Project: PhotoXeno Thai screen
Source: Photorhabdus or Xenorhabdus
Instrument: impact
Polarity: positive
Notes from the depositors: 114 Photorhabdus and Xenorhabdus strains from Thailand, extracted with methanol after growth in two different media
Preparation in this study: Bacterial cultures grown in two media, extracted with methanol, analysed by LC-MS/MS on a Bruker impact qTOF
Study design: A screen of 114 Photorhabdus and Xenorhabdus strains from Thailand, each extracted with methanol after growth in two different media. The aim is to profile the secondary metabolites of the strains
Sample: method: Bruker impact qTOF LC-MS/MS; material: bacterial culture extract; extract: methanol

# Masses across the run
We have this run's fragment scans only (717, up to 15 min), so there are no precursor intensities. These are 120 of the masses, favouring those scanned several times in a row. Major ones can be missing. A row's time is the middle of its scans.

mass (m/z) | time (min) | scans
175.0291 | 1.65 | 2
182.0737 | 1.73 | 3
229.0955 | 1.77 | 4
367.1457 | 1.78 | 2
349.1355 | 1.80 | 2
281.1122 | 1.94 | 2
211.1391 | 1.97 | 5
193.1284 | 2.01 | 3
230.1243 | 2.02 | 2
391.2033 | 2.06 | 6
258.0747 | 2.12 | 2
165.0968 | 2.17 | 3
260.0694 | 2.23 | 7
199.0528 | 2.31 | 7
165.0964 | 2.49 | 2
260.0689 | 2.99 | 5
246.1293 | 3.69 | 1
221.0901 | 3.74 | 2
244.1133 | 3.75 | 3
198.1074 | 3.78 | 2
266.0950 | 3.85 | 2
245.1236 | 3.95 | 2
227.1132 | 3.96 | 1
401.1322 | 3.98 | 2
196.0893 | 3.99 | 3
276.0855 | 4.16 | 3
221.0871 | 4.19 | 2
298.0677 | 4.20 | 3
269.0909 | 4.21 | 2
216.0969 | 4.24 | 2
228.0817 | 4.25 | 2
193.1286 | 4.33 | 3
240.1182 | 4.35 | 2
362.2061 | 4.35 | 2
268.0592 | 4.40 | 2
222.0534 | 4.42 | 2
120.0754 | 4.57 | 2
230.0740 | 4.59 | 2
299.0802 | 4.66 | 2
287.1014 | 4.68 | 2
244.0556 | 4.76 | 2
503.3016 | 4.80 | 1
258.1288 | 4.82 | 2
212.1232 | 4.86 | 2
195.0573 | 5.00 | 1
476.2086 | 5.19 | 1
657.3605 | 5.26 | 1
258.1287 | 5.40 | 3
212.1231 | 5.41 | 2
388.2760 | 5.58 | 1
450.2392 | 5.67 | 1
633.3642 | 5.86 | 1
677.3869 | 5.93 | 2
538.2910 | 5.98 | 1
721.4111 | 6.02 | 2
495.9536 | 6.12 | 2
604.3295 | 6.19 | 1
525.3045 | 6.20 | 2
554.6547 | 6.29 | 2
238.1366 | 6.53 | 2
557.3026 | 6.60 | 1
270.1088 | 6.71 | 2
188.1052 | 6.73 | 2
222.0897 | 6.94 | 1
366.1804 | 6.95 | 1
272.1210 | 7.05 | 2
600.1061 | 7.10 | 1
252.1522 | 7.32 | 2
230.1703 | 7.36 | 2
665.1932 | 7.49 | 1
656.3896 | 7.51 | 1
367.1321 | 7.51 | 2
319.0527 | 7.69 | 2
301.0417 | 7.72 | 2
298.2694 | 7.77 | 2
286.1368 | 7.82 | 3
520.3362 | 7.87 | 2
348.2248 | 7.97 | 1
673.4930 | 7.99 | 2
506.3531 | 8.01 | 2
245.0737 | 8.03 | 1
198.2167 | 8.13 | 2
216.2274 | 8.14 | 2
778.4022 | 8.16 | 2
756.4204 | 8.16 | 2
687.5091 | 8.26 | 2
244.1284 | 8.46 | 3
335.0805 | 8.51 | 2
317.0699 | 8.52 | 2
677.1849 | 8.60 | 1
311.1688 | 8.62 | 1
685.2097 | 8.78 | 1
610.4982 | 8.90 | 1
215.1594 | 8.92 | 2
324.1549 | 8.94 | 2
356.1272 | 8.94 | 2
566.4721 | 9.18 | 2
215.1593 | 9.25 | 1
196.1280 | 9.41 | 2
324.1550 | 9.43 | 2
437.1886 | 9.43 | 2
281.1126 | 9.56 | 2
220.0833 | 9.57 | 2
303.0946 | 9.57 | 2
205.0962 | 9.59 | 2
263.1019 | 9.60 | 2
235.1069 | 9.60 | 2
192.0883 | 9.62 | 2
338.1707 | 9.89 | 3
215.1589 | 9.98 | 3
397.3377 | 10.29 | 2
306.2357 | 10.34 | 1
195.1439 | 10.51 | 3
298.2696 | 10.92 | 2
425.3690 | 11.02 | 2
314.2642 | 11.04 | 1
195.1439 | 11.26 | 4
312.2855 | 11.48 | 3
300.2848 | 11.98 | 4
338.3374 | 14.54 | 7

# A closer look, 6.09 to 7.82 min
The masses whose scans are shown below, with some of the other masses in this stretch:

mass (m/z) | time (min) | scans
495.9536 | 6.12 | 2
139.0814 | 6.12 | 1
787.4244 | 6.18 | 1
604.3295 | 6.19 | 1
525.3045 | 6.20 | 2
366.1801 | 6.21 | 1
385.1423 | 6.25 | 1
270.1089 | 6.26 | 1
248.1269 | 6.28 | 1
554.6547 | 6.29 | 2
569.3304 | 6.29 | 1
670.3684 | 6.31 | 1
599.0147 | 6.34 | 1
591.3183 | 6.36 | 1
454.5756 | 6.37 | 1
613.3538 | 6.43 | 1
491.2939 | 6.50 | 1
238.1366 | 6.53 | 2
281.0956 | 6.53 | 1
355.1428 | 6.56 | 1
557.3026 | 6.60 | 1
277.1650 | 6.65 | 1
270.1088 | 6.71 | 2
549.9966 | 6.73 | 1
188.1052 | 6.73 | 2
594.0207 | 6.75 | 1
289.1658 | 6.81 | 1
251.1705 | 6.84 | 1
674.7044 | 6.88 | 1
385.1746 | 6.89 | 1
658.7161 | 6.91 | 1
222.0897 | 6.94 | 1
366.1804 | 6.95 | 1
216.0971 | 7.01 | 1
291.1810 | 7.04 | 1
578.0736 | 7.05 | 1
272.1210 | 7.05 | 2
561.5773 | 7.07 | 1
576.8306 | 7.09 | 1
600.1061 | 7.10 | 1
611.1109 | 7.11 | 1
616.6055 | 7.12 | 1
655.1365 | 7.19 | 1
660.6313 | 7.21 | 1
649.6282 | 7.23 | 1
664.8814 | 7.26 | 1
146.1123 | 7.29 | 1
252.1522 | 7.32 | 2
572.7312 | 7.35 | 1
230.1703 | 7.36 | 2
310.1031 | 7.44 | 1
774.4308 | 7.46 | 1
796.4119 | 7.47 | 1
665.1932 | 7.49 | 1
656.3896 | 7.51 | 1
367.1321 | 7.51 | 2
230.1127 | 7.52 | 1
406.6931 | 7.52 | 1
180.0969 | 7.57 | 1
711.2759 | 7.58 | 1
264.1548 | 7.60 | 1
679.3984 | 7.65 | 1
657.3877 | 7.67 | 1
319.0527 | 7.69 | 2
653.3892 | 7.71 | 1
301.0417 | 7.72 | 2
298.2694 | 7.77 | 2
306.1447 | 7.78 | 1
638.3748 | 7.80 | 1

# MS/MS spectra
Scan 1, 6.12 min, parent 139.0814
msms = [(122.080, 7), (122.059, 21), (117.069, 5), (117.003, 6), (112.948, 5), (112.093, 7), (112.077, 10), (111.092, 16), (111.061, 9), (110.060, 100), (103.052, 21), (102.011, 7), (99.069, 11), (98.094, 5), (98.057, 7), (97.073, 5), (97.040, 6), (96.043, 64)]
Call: No annotation.

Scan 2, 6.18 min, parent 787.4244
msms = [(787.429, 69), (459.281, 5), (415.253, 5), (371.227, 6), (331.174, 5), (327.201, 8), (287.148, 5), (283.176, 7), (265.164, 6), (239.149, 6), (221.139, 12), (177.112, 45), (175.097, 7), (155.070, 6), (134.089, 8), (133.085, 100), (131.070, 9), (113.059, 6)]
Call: Best ion formula, uncertain: C36H67O18+. Estimated probability 0.77.
Assigned peaks:
  113.059 C6H9O2+
  131.070 C6H11O3+
  155.070 C8H11O3+
  175.097 C8H15O4+
  177.112 C8H17O4+
  221.139 C10H21O5+
  239.149 C10H23O6+
  265.164 C12H25O6+
  283.176 C12H27O7+
  287.148 C14H23O6+
  327.201 C14H31O8+
  331.174 C16H27O7+
  371.227 C16H35O9+
  415.253 C18H39O10+
  459.281 C20H43O11+
  787.429 precursor

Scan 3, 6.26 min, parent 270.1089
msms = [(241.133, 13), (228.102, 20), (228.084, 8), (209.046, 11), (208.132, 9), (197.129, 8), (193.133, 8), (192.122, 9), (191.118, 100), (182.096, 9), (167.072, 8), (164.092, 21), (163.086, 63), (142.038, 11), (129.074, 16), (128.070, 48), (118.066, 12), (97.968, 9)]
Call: Unknown.

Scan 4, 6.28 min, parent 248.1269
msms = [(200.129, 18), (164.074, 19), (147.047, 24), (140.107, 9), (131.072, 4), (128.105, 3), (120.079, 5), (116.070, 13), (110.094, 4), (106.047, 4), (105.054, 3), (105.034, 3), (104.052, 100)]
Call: Best ion formula, uncertain: C14H18NO3+. Some main peaks are unassigned, so the spectrum may be mixed.

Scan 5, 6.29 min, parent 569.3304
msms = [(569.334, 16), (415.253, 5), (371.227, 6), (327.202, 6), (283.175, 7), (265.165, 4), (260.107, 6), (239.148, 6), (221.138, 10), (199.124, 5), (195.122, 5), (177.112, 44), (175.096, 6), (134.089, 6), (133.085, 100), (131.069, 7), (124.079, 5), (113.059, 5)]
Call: Best ion formula, uncertain: C31H45N4O6+. This ion alone may not settle the call. Estimated probability 0.59.
Assigned peaks:
  113.059 C6H9O2+
  131.069 C6H11O3+
  199.124 C13H15N2+
  260.107 C18H14NO+
  283.175 C13H23N4O3+
  569.334 precursor

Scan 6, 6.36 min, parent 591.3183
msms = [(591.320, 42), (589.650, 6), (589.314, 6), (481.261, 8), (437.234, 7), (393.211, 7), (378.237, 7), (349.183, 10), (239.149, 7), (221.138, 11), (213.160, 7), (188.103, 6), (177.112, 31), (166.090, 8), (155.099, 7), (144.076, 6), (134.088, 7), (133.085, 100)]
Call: Best ion formula, uncertain: C25H51O15+. Estimated probability 0.58.
Assigned peaks:
  177.112 C8H17O4+
  221.138 C10H21O5+
  239.149 C10H23O6+
  481.261 C22H41O11+
  591.320 precursor
Possible structures for C25H50O15 [M+H]+ (probability):
  O=C(OCCOCCOCCOCCOCCOCCO)OCCOCCOCCOCCOCCOCCO: 0.20
  O=C(O)OCCOCCOCCOCCOCCOCCOCCOCCOCCOCCOCCOCCO: 0.07
  none of these: 0.73

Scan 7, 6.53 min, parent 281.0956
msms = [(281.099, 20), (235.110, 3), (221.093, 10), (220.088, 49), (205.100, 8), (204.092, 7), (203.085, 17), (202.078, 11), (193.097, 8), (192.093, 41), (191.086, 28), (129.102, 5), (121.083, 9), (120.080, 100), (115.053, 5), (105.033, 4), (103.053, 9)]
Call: Probably not a sample metabolite as such: calcium adduct ion, CaC15H17N2O+. Estimated probability 0.50.

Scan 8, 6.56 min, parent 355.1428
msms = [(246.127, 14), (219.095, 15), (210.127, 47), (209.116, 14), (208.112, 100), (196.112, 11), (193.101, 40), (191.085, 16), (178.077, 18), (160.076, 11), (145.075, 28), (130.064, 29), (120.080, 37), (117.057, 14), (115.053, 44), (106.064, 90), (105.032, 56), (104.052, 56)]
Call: Best ion formula, uncertain: C23H19N2O2+. Estimated probability 0.55.
Assigned peaks:
  105.032 C7H5O+
  106.064 C7H8N+
  115.053 C9H7+
  120.080 C8H10N+
  130.064 C9H8N+
  145.075 C9H9N2+
  160.076 C10H10NO+
  191.085 C15H11+
  193.101 C15H13+
  196.112 C14H14N+
  208.112 C15H14N+
  246.127 C18H16N+
Possible structures for C23H18N2O2 [M+H]+ (probability):
  isofezolac, O=C(O)Cc1c(-c2ccccc2)c(-c2ccccc2)nn1-c1ccccc1: 0.46
  none of these: 0.54

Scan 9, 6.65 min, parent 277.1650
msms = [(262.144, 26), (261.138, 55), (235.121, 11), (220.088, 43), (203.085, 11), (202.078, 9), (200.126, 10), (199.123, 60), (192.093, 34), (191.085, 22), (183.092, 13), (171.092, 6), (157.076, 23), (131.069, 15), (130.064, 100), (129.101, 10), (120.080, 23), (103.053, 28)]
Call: Formula candidates: C19H21N2+ 0.20.

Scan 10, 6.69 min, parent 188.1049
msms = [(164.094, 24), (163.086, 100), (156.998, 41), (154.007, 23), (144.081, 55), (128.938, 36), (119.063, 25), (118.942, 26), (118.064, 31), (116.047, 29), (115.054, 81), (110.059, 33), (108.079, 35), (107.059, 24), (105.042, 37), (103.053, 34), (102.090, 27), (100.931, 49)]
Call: Best ion formula, uncertain: C12H14NO+. A better scan would help confirm this. Some main peaks are unassigned, so the spectrum may be mixed.

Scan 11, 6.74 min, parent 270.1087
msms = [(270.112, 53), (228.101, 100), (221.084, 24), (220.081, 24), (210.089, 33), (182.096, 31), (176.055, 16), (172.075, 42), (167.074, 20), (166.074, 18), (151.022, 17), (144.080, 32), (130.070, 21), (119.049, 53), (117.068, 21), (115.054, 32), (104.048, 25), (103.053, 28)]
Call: Losses from the precursor: C2H4O2 to 210.089. Formula candidates: C16H16NO3+ 0.28.

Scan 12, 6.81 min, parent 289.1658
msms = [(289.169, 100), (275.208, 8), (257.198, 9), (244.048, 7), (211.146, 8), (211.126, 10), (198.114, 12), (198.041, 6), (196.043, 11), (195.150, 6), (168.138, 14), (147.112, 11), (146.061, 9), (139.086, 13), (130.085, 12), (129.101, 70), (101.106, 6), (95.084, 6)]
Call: Low-mass fragments fit 101.106 C5H13N2+.

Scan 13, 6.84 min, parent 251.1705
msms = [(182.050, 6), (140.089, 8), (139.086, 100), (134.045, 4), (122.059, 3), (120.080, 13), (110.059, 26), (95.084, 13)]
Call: Formula candidates: C9H23N4O4+ 0.23.

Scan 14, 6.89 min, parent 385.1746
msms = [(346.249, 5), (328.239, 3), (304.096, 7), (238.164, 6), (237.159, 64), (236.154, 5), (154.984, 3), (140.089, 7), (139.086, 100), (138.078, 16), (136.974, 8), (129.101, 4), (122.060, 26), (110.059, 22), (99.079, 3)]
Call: Formula candidates: C21H25N2O5+ 0.32.

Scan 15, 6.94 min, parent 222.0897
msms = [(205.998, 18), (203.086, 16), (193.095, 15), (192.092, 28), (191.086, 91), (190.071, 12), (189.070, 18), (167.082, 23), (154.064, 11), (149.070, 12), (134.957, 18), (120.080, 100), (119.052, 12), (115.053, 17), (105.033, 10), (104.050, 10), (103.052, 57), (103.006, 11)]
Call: Formula candidates: C15H12NO+ 0.86. Top candidate: [M+H]+ of C15H11NO. Assuming C15H12NO+: peaks explained: 154.064 C11H8N+, 115.053 C9H7+, 105.033 C7H5O+, 104.050 C7H6N+, 103.052 C8H7+.

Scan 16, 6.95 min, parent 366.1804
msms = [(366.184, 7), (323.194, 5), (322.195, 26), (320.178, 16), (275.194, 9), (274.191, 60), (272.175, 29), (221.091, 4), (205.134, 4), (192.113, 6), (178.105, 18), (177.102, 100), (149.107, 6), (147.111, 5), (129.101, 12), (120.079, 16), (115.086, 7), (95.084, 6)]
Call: Losses from the precursor: CH2O2 to 320.178. Low-mass fragments fit 115.086 C5H11N2O+. Formula candidates: C18H28N3O3S+ 0.31.

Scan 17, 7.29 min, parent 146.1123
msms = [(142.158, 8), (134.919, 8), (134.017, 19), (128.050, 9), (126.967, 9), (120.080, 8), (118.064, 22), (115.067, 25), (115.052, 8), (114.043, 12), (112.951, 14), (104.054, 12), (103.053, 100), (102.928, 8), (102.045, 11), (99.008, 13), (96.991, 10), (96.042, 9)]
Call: Unknown.

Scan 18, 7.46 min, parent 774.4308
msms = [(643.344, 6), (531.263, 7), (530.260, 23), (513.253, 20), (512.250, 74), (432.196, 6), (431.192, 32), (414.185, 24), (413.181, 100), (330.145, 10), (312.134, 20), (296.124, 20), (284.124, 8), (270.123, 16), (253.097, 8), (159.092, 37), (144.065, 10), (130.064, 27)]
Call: Ion C38H60N7O10+, likely [M+H]+ of C38H59N7O10; structure open. Estimated probability 0.80.
Assigned peaks:
  130.064 C9H8N+
  144.065 C6H10NO3+
  159.092 C10H11N2+

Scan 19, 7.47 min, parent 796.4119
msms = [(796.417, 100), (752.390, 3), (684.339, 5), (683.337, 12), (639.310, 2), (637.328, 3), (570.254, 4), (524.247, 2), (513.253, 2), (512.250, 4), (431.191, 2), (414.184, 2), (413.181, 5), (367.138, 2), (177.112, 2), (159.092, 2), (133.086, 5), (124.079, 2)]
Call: Comes out with scan 18, and the two masses fit one molecule, C38H59N7O10, as [M+H]+ there and [M+Na]+ here. The ion is then C38H59N7NaO10+.
Assigned peaks:
  159.092 C10H11N2+
  796.417 precursor

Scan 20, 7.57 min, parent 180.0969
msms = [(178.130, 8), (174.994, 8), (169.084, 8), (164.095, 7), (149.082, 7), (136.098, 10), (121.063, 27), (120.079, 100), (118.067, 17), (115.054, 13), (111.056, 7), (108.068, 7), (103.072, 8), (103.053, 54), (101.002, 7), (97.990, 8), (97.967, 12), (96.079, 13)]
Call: No confident match or formula.

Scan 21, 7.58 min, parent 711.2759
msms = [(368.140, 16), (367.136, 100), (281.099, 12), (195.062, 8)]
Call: Best ion formula, uncertain: C32H48NaO16+. Estimated probability 0.80.

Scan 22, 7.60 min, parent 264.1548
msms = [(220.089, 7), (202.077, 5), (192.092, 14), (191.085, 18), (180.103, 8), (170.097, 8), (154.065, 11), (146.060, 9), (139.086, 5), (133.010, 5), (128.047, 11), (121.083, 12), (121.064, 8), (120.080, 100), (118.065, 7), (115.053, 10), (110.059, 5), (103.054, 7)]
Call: Formula candidates: C15H22NO3+ 0.24.

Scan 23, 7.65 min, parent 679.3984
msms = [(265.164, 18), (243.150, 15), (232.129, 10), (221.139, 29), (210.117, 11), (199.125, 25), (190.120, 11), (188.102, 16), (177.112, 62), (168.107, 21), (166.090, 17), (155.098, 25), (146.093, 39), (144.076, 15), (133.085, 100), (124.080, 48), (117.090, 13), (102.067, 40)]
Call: Likely HO-PEG15-OH, OCCOCCOCCOCCOCCOCCOCCOCCOCCOCCOCCOCCOCCOCCOCCO or a close isomer (C30H62O16, [M+H]+). Estimated probability 0.87.
Assigned peaks:
  117.090 C6H13O2+
  177.112 C8H17O4+
  221.139 C10H21O5+
  265.164 C12H25O6+
Possible structures for C30H62O16 [M+H]+ (probability):
  HO-PEG15-OH, OCCOCCOCCOCCOCCOCCOCCOCCOCCOCCOCCOCCOCCOCCOCCO: 0.50
  none of these: 0.50

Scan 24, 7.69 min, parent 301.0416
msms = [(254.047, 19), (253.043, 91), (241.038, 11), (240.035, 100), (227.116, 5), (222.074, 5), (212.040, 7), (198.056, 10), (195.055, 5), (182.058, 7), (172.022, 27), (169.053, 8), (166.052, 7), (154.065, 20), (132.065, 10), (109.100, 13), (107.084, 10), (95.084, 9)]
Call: Formula candidates: C8H18N2O4PS2+ 0.43; C10H13N4O3S2+ 0.08.

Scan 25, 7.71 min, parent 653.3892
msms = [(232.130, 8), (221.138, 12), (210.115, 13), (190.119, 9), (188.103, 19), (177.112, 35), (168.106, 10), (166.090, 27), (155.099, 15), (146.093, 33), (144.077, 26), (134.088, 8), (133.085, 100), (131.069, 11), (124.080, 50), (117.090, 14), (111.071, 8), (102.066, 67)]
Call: Best ion formula, uncertain: C28H61O16+. This ion alone may not settle the call. Estimated probability 0.66.
Assigned peaks:
  117.090 C6H13O2+
  131.069 C6H11O3+
  177.112 C8H17O4+
  221.138 C10H21O5+

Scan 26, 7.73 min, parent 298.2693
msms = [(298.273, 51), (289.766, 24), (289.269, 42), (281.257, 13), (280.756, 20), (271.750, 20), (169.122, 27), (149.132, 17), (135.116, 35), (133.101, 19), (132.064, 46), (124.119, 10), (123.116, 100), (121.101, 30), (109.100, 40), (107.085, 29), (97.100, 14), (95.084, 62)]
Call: Best ion formula, uncertain: C18H36NO2+. A better scan would help confirm this. Estimated probability 0.69.
Assigned peaks:
  95.084 C7H11+
  97.100 C7H13+
  107.085 C8H11+
  109.100 C8H13+
  121.101 C9H13+
  123.116 C9H15+
  135.116 C10H15+
  149.132 C11H17+
  169.122 C10H17O2+
  298.273 precursor

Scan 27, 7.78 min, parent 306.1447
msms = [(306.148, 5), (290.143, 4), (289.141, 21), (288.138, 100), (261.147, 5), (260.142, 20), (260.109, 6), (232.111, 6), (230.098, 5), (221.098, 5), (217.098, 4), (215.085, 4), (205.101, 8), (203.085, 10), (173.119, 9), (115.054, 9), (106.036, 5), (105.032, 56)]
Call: Losses from the precursor: CH2O2 to 260.142. Formula candidates: C20H20NO2+ 0.88. Top candidate: [M+H]+ of C20H19NO2. Assuming C20H20NO2+: fragments: 288.138 C20H18NO+, 260.142 C19H18N+, 232.111 C17H14N+, 230.098 C17H12N+, 217.098 C17H13+, 215.085 C17H11+, 205.101 C16H13+, 203.085 C16H11+, 115.054 C9H7+, 105.032 C7H5O+.

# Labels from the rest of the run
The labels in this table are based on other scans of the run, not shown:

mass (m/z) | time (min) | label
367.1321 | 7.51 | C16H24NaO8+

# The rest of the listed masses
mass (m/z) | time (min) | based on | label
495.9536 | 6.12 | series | likely a PEG-type polymer or detergent, one of a series 44.026 Da apart in neutral mass
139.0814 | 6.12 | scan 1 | unassigned
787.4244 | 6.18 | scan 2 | tentatively C36H67O18+
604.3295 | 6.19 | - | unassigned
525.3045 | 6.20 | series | likely a PEG-type polymer or detergent, one of a series 44.026 Da apart in neutral mass
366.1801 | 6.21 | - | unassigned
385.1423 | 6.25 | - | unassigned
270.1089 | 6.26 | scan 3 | unassigned
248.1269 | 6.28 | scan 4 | tentatively C14H18NO3+ (the spectrum may be mixed)
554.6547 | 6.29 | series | likely a PEG-type polymer or detergent, one of a series 44.026 Da apart in neutral mass
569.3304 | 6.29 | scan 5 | tentatively C31H45N4O6+
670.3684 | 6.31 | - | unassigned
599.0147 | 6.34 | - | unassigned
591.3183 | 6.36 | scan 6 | tentatively C25H51O15+
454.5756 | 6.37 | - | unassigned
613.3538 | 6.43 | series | likely a PEG-type polymer or detergent, one of a series 44.026 Da apart in neutral mass
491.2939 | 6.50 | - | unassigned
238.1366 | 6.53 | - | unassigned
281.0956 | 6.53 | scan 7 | probably a calcium adduct ion
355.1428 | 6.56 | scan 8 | tentatively C23H19N2O2+
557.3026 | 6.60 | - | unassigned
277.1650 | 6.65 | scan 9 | unassigned
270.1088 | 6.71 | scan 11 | unassigned
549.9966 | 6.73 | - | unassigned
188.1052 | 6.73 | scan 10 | tentatively C12H14NO+ (the spectrum may be mixed)
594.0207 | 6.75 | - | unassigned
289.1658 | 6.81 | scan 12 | unassigned
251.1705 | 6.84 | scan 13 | unassigned
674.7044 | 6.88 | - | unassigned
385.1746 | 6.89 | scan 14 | unassigned
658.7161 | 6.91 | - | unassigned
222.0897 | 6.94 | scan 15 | unassigned
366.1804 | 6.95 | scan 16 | unassigned
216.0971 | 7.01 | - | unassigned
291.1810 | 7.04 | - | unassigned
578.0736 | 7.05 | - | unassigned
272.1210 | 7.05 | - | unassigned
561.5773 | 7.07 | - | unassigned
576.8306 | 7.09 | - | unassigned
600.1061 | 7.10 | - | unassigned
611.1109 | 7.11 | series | likely a PEG-type polymer or detergent, one of a series 44.026 Da apart in neutral mass
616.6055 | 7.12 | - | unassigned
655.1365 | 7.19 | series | likely a PEG-type polymer or detergent, one of a series 44.026 Da apart in neutral mass
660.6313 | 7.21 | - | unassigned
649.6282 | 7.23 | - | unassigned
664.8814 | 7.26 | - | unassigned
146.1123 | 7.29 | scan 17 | unassigned
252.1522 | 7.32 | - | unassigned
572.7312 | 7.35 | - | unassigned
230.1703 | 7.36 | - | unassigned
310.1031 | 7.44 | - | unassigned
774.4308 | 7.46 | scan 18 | probably C38H59N7O10 [M+H]+
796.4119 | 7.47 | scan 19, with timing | probably [M+Na]+ of the molecule that gives 774.4308 (C38H59N7O10)
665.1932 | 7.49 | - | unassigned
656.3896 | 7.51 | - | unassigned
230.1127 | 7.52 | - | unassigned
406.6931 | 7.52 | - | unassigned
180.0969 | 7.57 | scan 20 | unassigned
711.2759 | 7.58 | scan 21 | tentatively C32H48NaO16+
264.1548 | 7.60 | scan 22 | unassigned
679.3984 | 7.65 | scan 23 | likely HO-PEG15-OH or an isomer, C30H62O16 [M+H]+, usually a lab contaminant
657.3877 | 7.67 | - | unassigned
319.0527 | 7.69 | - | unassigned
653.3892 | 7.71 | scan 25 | tentatively C28H61O16+
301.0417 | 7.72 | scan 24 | unassigned
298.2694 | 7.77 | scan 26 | tentatively C18H36NO2+
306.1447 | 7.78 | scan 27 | unassigned
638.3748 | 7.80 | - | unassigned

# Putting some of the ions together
- At 7.46 min, 2 masses probably come from one molecule, C38H59N7O10: 774.4308 [M+H]+ and 796.4119 [M+Na]+.